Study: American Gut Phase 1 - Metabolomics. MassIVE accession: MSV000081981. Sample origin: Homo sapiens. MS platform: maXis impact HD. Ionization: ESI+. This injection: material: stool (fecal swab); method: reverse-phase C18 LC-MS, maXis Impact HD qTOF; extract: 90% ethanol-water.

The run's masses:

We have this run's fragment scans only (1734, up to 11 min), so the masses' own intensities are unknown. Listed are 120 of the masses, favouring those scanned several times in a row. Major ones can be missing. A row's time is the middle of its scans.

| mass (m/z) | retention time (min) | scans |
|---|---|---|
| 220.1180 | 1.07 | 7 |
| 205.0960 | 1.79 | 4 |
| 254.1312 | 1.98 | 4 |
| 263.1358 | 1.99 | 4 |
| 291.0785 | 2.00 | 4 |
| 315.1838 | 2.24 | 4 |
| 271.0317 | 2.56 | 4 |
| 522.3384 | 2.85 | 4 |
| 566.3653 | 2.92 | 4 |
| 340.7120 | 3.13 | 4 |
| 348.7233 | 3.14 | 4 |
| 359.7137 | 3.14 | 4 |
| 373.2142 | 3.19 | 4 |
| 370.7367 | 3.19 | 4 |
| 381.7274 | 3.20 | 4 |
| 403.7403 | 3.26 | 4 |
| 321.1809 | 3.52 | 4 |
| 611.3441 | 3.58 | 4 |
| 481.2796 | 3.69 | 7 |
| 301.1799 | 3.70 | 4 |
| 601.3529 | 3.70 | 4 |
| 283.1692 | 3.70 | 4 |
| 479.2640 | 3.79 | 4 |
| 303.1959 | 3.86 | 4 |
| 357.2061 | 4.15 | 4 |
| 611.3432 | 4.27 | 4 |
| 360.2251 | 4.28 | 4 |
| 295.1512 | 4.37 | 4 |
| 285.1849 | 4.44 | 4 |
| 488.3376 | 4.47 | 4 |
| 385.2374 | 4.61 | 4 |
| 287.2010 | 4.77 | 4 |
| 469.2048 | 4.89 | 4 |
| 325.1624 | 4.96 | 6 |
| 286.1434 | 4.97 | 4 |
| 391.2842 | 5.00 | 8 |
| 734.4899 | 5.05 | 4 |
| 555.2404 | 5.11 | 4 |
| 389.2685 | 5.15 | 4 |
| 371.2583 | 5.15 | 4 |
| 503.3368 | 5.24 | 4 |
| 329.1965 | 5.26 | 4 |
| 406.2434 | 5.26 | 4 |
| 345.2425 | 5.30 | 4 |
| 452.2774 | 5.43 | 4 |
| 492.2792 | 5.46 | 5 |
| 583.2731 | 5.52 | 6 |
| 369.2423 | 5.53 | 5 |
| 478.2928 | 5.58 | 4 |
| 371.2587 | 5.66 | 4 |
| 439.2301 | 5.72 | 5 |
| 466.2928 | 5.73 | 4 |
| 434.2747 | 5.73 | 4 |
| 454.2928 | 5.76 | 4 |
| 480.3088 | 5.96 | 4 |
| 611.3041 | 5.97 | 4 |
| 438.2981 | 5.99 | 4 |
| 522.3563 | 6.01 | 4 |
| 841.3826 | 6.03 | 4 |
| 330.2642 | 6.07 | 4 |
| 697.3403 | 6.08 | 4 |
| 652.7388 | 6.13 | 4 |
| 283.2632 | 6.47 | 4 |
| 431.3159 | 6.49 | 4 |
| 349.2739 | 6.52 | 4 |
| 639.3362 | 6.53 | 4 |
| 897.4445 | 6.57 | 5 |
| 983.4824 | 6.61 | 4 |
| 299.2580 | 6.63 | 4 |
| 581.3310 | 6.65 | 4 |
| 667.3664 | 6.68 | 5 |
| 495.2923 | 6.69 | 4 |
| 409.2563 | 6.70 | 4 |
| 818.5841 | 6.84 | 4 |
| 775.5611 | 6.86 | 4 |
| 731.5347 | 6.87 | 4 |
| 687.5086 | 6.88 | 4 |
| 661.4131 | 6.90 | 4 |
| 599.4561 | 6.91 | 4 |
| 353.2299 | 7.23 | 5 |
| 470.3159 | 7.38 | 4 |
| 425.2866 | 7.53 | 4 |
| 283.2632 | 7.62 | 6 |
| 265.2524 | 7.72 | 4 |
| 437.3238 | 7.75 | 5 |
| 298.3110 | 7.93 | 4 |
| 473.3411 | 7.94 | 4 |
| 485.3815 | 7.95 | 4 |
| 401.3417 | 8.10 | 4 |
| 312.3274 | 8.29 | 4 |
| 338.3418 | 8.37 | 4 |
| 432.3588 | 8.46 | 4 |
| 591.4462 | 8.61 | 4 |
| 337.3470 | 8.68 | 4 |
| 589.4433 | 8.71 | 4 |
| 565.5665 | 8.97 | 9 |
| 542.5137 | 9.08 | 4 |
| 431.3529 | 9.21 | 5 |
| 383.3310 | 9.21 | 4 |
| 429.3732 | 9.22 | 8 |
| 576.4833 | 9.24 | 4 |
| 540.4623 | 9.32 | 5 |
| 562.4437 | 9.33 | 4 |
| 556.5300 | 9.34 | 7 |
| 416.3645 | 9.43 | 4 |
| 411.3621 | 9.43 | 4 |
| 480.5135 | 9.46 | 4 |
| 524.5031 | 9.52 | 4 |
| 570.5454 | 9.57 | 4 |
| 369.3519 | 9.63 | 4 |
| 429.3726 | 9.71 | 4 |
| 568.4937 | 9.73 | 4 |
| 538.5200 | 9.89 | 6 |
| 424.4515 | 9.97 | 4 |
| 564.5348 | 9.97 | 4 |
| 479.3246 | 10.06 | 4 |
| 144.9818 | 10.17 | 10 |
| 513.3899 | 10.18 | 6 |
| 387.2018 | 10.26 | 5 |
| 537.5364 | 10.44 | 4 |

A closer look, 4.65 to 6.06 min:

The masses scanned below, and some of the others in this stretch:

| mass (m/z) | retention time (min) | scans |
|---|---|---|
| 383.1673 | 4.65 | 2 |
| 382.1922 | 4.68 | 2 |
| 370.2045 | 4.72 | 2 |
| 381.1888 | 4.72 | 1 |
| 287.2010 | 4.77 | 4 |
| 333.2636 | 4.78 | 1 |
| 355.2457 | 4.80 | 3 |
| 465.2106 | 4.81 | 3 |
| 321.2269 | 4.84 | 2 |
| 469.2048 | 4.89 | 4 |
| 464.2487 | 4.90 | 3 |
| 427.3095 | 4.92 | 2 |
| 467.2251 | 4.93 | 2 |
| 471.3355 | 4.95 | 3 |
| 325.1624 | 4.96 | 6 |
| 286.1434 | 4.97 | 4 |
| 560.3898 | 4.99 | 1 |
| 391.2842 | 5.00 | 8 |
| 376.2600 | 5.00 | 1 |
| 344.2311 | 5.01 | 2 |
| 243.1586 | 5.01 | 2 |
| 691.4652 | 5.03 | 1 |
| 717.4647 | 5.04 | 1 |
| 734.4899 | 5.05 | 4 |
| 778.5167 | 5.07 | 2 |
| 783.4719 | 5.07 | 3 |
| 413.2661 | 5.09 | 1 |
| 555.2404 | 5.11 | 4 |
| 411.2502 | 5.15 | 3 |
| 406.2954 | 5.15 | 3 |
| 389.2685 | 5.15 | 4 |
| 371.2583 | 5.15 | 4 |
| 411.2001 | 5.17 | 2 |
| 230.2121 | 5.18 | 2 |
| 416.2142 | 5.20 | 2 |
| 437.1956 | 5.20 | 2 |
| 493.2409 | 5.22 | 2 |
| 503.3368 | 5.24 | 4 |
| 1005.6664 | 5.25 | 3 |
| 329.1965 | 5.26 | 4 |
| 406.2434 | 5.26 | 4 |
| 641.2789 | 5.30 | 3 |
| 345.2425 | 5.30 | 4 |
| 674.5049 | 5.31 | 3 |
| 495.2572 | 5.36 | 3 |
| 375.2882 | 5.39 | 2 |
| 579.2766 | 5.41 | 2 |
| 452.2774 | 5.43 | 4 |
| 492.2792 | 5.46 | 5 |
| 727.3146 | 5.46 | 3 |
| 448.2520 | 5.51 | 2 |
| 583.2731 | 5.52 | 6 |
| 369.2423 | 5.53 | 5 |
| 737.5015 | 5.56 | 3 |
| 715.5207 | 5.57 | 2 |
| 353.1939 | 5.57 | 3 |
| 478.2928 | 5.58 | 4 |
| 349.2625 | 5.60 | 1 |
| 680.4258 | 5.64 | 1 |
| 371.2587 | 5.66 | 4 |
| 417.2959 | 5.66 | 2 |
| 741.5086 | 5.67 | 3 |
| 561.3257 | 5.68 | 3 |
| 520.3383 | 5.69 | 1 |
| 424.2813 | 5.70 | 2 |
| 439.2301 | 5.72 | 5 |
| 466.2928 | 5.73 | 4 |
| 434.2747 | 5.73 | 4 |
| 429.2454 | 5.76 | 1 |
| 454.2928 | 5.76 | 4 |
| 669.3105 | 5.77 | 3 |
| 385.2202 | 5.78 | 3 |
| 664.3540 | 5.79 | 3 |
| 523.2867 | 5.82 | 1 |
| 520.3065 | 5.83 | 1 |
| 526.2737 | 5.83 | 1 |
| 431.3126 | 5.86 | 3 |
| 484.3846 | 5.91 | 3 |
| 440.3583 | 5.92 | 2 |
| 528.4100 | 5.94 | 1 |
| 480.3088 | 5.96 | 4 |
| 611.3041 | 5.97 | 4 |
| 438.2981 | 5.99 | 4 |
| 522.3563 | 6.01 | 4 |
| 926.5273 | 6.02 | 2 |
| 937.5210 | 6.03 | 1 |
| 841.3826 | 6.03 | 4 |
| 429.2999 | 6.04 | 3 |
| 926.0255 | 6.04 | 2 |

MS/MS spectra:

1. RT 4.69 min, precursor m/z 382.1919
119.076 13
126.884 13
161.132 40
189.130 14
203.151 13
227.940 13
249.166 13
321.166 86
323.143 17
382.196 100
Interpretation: Tentative composition C18H30NaO7+. What was isolated is the M+1 isotope of that ion.

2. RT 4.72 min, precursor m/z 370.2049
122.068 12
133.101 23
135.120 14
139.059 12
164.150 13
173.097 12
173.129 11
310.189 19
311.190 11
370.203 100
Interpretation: Tentative composition C19H32NO4S+. This scan alone may not settle the call.

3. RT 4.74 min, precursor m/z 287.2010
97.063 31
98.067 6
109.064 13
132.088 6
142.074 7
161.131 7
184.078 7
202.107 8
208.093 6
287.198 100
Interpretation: Ion formula C19H27O2+; adduct and structure open.

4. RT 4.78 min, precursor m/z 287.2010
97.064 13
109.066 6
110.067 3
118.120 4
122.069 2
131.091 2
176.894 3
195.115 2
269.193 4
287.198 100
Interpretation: Tentatively 4-Androstene-3,17-dione, CC12CCC3C(CCC4=CC(=O)CCC43C)C1CCC2=O or a related isomer (C19H26O2, [M+H]+).

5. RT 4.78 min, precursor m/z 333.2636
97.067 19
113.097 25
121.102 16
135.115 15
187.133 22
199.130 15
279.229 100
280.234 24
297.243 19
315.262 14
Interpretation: Tentative composition C18H37O5+.

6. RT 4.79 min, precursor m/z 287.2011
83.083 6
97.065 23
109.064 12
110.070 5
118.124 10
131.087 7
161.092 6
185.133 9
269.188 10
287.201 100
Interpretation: Tentatively 4-Androstene-3,17-dione, CC12CCC3C(CCC4=CC(=O)CCC43C)C1CCC2=O or a related isomer (C19H26O2, [M+H]+).

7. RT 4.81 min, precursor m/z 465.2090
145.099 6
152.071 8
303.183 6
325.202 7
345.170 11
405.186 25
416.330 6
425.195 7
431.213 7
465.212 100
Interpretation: Neutral losses: C2H4O2 to 405.186. Low-mass fragments fit 152.071 C8H10NO2+.

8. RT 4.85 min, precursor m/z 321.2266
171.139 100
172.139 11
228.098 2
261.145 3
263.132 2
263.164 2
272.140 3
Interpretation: Ion formula C16H33O6+; adduct and structure open. This scan alone may not settle the call.

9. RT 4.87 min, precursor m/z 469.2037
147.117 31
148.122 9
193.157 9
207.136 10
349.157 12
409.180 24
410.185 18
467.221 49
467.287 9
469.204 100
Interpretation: Tentative composition C21H34NaO10+. This scan alone may not settle the call.

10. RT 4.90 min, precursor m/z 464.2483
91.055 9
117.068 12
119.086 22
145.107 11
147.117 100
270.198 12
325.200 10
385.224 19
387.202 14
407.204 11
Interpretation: Ion C21H38NO10+, likely [M+NH4]+ of C21H34O10; structure open. This scan alone may not settle the call. Estimated probability 0.85.
Fragment ions:
91.055 C7H7+
119.086 C9H11+
147.117 C11H15+
270.198 C19H26O+•
325.200 C18H29O5+
385.224 C20H33O7+ (loss of CH5NO3)
387.202 C19H31O8+ (loss of C2H7NO2)

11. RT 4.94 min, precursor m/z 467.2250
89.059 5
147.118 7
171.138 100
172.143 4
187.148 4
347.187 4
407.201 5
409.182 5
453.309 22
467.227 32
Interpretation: Tentative composition C22H36NaO9+. This scan alone may not settle the call. Estimated probability 0.79.
Fragment ions:
89.059 C4H9O2+
171.138 C10H19O2+
187.148 C14H19+
407.201 C20H32NaO7+ (loss of C2H4O2)
409.182 C19H30NaO8+ (loss of C3H6O)
467.227 C22H36NaO9+ (precursor)

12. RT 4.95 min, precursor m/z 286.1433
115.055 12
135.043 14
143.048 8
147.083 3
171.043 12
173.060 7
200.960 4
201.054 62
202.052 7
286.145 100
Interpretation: Ranked ion formulas (unconfirmed): C17H20NO3+ 0.91. If right, neutral C17H19NO3, [M+H]+. If C17H20NO3+: assigned ions: 201.054 C12H9O3+, 173.060 C11H9O2+, 171.043 C11H7O2+, 135.043 C8H7O2+, 115.055 C9H7+. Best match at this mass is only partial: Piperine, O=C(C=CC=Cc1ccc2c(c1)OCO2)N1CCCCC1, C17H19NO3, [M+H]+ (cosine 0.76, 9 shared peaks).

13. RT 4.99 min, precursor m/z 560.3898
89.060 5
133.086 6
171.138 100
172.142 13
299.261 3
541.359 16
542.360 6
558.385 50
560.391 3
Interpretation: Low-mass fragments fit 171.138 C10H19O2+, 133.086 C6H13O3+.

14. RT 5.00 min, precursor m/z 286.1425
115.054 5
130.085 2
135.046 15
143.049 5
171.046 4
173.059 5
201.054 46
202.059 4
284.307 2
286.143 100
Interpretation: Ion formula C17H20NO3+; adduct and structure open. Estimated probability 1.00. Likely class: Benzodioxoles.
Fragment ions:
115.054 C9H7+
130.085 C6H12NO2+
143.049 C10H7O+
173.059 C11H9O2+
201.054 C12H9O3+ (loss of C5H11N)
286.143 C17H20NO3+ (precursor)

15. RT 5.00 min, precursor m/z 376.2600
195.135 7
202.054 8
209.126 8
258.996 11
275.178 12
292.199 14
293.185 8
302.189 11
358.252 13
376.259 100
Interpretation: Tentative composition C21H34N3O3+. The call may need more than this one scan.

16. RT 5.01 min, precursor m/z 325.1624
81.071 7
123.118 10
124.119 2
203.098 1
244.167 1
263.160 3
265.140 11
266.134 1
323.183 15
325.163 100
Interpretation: Tentative composition C15H26NaO6+. This scan alone may not settle the call.

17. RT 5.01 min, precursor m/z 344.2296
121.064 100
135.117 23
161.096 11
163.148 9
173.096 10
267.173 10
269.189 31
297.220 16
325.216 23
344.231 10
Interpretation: Low-mass fragments fit 163.148 C12H19+, 135.117 C10H15+.

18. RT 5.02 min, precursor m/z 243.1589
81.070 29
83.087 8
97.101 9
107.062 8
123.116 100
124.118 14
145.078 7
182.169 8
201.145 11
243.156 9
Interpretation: Ion C13H23O4+, likely [M+H]+ of C13H22O4; structure open. This scan alone may not settle the call. Estimated probability 0.88.
Fragment ions:
81.070 C6H9+
97.101 C7H13+
123.116 C9H15+
243.156 C13H23O4+ (precursor)

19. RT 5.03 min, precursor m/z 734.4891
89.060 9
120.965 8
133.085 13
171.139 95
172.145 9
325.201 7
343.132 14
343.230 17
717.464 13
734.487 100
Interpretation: [M+NH4]+ of C34H68O15; best candidate, uncertain: CCCCCCCC(=O)OCCOCCOCCOCCOCCOCCOCCOCCOCCOCCOCCOCCOCCO. This scan alone may not settle the call. Estimated probability 0.57.
Fragment ions:
89.060 C4H9O2+
133.085 C6H13O3+
171.139 C10H19O2+
325.201 C18H29O5+
343.230 C25H29N+•
717.464 C34H69O15+ (loss of NH3)
734.487 C34H72NO15+ (precursor)
Structure candidates for C34H68O15 [M+NH4]+, most likely first:
57% CCCCCCCC(=O)OCCOCCOCCOCCOCCOCCOCCOCCOCCOCCOCCOCCOCCO
3% CCCCC(CC)C(=O)OCCOCCOCCOCCOCCOCCOCCOCCOCCOCCOCCOCCOCCO
40% other

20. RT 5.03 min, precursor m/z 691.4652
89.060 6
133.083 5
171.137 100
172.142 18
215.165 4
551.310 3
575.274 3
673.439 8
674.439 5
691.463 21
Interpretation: Tentative composition C32H68NO14+. What was isolated is the M+1 isotope of that ion. Estimated probability 0.71.

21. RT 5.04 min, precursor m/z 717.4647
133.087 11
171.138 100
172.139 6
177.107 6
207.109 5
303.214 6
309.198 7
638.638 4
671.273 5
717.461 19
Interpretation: Elutes with scan 19, and the two masses fit one molecule, C34H68O15, as [M+NH4]+ there and [M+H]+ here. The ion is then C34H69O15+.
Fragment ions:
171.138 C10H19O2+
303.214 C16H31O5+
717.461 C34H69O15+ (precursor)
Structure candidates for C34H68O15 [M+H]+, most likely first:
10% CCCCC(CC)C(=O)OCCOCCOCCOCCOCCOCCOCCOCCOCCOCCOCCOCCOCCO
9% CCCCCCCC(=O)OCCOCCOCCOCCOCCOCCOCCOCCOCCOCCOCCOCCOCCO
81% other

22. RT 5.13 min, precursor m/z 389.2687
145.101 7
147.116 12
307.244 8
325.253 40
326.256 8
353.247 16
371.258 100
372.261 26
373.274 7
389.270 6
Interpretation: Ion formula C24H37O4+; adduct and structure open. Estimated probability 1.00. Likely class: Steroids and steroid derivatives.
Fragment ions:
145.101 C11H13+
147.116 C11H15+
325.253 C23H33O+ (loss of CH2O2 + H2O)
353.247 C24H33O2+ (loss of 2 H2O)
371.258 C24H35O3+ (loss of H2O)
389.270 C24H37O4+ (precursor)

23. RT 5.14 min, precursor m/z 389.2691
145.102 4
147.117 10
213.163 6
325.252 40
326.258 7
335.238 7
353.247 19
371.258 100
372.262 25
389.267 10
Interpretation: Ion formula C24H37O4+; adduct and structure open. Estimated probability 1.00. Likely class: Steroids and steroid derivatives.
Fragment ions:
147.117 C11H15+
213.163 C16H21+
325.252 C23H33O+ (loss of CH2O2 + H2O)
335.238 C24H31O+ (loss of 3 H2O)
353.247 C24H33O2+ (loss of 2 H2O)
371.258 C24H35O3+ (loss of H2O)
389.267 C24H37O4+ (precursor)

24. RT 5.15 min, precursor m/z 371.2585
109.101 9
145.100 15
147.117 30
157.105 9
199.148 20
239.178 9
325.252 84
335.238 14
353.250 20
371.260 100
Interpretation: Ion formula C24H35O3+; adduct and structure open. Possibly formed in the source. Estimated probability 0.99.
Fragment ions:
109.101 C8H13+
145.100 C11H13+
147.117 C11H15+
199.148 C15H19+
239.178 C18H23+
325.252 C23H33O+ (loss of CH2O2)
335.238 C24H31O+ (loss of 2 H2O)
371.260 C24H35O3+ (precursor)

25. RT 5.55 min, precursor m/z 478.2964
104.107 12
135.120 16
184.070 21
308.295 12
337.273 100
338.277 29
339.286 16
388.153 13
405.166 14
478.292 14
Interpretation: Low-mass fragments fit 104.107 C5H14NO+.

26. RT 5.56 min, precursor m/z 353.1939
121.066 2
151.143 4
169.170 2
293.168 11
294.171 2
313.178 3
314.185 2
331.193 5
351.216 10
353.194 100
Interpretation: Ion formula C17H30NaO6+; adduct and structure open. This scan alone may not settle the call.

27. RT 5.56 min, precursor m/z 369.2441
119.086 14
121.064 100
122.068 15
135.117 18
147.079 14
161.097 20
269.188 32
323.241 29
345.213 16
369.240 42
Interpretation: Ion formula C24H33O3+; adduct and structure open. This scan alone may not settle the call. Estimated probability 0.91.
Fragment ions:
119.086 C9H11+
121.064 C8H9O+
135.117 C10H15+
147.079 C10H11O+
269.188 C19H25O+
369.240 C24H33O3+ (precursor)
Structure candidates, most likely first:
8% CCC=CCOC1CC2C(CCC3(C)C(=O)CCC23)C2(C)C=CC(=O)C=C12 as [M+H]+
3% CC(C=CC(=O)O)C1CCC2C3CCC4=CC(=O)C=CC4(C)C3CCC12C as [M+H]+
3% 7alpha-Hydroxy-3-oxochola-1,4-dien-24-oic Acid, CC(CCC(=O)O)C1CCC2C3C(O)CC4=CC(=O)C=CC4(C)C3CCC12C as [M+H-H2O]+
86% other

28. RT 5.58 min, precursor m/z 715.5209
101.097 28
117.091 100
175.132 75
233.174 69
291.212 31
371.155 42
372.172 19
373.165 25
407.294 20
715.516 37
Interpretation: Ion C36H75O13+, likely [M+H]+ of C36H74O13; structure open.

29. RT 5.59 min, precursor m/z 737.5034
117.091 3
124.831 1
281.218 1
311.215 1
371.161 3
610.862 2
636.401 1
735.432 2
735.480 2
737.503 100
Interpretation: Comes out with scan 28, and the two masses fit one molecule, C36H74O13, as [M+H]+ there and [M+Na]+ here. The ion is then C36H74NaO13+.

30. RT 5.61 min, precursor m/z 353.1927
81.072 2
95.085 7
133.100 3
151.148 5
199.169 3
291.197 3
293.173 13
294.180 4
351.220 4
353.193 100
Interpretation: Tentative composition C17H30NaO6+. Estimated probability 0.75.
Fragment ions:
95.085 C7H11+
151.148 C11H19+
199.169 C12H23O2+
353.193 C17H30NaO6+ (precursor)

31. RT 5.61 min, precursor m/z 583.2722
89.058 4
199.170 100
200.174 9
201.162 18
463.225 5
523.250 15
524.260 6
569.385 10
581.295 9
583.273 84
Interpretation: Tentative composition C27H44NaO12+. Estimated probability 0.58.
Fragment ions:
199.170 C12H23O2+
201.162 C15H21+
523.250 C25H40NaO10+ (loss of C2H4O2)
583.273 C27H44NaO12+ (precursor)

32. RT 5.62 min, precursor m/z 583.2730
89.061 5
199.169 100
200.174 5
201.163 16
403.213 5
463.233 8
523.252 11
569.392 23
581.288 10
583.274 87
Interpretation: Tentative composition C27H44NaO12+. Estimated probability 0.58.
Fragment ions:
199.169 C12H23O2+
201.163 C15H21+
463.233 C25H35O8+
583.274 C27H44NaO12+ (precursor)

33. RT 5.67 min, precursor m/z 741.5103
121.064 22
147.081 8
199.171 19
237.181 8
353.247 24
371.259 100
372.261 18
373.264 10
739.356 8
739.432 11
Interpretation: Tentative composition C48H69O6+. This scan alone may not settle the call. Estimated probability 0.82.
Fragment ions:
121.064 C8H9O+
147.081 C10H11O+
353.247 C24H33O2+
371.259 C24H35O3+

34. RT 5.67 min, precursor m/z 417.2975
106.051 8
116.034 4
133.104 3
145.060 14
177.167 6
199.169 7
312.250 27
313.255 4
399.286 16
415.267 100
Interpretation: Tentative composition C21H41N2O6+. This scan alone may not settle the call. Much of the strong signal is not assigned to this ion.

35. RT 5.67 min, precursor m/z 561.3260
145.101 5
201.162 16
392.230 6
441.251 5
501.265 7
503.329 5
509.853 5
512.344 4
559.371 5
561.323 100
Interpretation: Tentative composition C26H50NaO11+. This scan alone may not settle the call.

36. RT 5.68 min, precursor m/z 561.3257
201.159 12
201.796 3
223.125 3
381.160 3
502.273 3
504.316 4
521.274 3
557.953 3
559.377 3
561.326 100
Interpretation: Ion formula C26H50NaO11+; adduct and structure open. This scan alone may not settle the call.

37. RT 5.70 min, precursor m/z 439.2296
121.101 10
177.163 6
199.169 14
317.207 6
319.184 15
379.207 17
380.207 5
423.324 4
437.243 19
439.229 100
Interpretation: Tentative composition C21H36NaO8+.

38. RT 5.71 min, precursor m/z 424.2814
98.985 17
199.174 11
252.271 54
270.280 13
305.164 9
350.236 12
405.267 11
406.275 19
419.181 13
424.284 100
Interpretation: Tentative composition C20H43NO6P+. This scan alone may not settle the call.

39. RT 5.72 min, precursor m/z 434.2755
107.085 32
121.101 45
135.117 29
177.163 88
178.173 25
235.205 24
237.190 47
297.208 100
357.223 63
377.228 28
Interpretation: Ion formula C21H40NO8+; adduct and structure open. This scan alone may not settle the call.

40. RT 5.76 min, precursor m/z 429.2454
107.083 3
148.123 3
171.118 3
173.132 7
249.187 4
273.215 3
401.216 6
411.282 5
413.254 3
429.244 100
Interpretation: Low-mass fragments fit 173.132 C13H17+.

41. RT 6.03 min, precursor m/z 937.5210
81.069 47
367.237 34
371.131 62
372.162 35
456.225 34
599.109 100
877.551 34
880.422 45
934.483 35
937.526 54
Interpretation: Low-mass fragments fit 81.069 C6H9+.

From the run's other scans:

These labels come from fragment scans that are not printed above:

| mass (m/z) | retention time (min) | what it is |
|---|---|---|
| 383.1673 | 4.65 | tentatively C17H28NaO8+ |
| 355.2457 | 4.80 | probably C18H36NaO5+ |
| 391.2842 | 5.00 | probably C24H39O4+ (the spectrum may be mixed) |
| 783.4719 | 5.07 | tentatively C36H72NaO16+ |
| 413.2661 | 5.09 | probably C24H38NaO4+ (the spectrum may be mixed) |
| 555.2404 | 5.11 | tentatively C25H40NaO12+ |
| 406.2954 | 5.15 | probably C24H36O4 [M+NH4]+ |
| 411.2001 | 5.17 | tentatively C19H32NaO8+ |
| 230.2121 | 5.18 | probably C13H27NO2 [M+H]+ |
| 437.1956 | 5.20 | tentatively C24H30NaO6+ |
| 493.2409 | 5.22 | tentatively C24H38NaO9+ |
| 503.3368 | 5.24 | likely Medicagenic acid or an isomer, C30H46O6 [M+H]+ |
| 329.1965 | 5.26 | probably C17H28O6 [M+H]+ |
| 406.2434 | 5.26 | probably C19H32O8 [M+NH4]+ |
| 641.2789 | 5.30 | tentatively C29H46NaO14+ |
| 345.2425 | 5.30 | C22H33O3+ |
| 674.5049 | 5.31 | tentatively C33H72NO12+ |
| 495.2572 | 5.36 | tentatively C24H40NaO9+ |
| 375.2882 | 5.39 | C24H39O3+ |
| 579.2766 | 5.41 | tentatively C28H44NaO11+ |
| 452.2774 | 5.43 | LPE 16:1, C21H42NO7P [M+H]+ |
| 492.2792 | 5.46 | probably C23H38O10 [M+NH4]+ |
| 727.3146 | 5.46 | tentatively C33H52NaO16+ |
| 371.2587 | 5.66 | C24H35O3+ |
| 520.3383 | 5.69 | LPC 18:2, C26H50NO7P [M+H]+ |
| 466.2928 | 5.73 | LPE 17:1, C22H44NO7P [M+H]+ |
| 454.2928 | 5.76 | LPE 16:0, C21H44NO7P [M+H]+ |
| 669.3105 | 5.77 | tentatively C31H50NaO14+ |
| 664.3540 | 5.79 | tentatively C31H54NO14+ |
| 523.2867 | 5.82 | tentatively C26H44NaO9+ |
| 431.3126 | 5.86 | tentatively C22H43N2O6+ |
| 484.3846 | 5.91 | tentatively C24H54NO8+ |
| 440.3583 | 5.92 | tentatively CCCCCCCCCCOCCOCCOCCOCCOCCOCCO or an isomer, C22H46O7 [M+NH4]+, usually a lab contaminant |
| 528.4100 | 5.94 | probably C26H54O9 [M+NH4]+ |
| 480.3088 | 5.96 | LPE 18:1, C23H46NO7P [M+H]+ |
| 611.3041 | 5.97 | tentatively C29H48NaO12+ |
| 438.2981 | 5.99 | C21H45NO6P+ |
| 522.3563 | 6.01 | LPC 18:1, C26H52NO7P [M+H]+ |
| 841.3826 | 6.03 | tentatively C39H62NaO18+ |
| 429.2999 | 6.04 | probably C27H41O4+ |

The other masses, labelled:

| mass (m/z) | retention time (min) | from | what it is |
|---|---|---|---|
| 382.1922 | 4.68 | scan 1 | perhaps an isotope peak of C18H30NaO7+ |
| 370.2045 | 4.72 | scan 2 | tentatively C19H32NO4S+ |
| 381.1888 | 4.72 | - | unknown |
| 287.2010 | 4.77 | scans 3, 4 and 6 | tentatively 4-Androstene-3,17-dione or an isomer, C19H26O2 [M+H]+ |
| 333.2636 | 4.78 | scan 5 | tentatively C18H37O5+ |
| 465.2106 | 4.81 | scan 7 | unknown |
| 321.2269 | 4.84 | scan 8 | probably C16H33O6+ |
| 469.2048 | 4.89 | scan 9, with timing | probably [M+Na]+ of the molecule that gives 464.2487 (C21H34O10) |
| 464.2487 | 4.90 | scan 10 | probably C21H34O10 [M+NH4]+ |
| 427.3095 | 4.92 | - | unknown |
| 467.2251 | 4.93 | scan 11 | tentatively C22H36NaO9+ |
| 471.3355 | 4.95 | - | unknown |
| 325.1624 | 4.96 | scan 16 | tentatively C15H26NaO6+ |
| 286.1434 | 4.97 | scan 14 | C17H20NO3+ |
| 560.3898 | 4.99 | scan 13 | unknown |
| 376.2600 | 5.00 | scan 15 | tentatively C21H34N3O3+ |
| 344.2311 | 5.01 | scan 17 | unknown |
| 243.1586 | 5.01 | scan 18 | probably C13H22O4 [M+H]+ |
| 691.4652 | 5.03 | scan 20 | perhaps an isotope peak of C32H68NO14+ |
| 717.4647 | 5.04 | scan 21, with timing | probably [M+H]+ of the molecule that gives 734.4899 (C34H68O15), usually a lab contaminant |
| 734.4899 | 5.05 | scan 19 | tentatively CCCCCCCC(=O)OCCOCCOCCOCCOCCOCCOCCOCCOCCOCCOCCOCCOCCO, C34H68O15 [M+NH4]+, usually a lab contaminant |
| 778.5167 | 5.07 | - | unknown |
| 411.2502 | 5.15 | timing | probably [M+Na]+ of the molecule that gives 406.2954 (C24H36O4) |
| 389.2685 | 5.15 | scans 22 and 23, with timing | probably [M+H]+ of the molecule that gives 406.2954 (C24H36O4) |
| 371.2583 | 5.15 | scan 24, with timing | probably [M+H-H2O]+ of the molecule that gives 406.2954 (C24H36O4) |
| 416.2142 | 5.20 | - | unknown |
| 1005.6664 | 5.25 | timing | probably [2M+H]+ of the molecule that gives 503.3368 (likely Medicagenic acid or an isomer) |
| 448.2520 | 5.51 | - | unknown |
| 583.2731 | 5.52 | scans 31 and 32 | tentatively C27H44NaO12+ |
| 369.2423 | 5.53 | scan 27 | probably C24H33O3+ |
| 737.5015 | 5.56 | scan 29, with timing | probably [M+Na]+ of the molecule that gives 715.5207 (C36H74O13) |
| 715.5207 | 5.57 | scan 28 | probably C36H74O13 [M+H]+ |
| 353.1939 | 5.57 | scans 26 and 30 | probably C17H30NaO6+ |
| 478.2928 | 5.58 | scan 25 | unknown |
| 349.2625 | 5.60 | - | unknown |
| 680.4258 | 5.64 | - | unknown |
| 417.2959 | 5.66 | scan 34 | tentatively C21H41N2O6+ (the spectrum may be mixed) |
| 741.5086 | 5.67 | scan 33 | tentatively C48H69O6+ |
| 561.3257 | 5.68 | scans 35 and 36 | tentatively C26H50NaO11+ |
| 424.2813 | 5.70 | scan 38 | tentatively C20H43NO6P+ |
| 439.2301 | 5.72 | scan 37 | tentatively C21H36NaO8+ |
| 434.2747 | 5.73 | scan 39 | probably C21H40NO8+ |
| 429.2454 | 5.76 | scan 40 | unknown |
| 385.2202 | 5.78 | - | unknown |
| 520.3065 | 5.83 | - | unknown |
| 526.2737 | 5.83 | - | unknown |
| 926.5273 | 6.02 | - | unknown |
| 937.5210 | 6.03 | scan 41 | unknown |
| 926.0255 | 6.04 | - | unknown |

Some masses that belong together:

- At 4.90 min, 2 masses probably come from one molecule, C21H34O10: 464.2487 [M+NH4]+ and 469.2048 [M+Na]+.
- At 5.05 min, 2 masses probably come from one molecule, tentatively CCCCCCCC(=O)OCCOCCOCCOCCOCCOCCOCCOCCOCCOCCOCCOCCOCCO (C34H68O15), usually a lab contaminant: 734.4899 [M+NH4]+ and 717.4647 [M+H]+.
- At 5.15 min, 4 masses probably come from one molecule, C24H36O4: 406.2954 [M+NH4]+, 389.2685 [M+H]+, 411.2502 [M+Na]+ and 371.2583 [M+H-H2O]+.
- At 5.24 min, 2 masses probably come from one molecule, likely Medicagenic acid or an isomer (C30H46O6): 503.3368 [M+H]+ and 1005.6664 [2M+H]+.
- At 5.57 min, 2 masses probably come from one molecule, C36H74O13: 715.5207 [M+H]+ and 737.5015 [M+Na]+.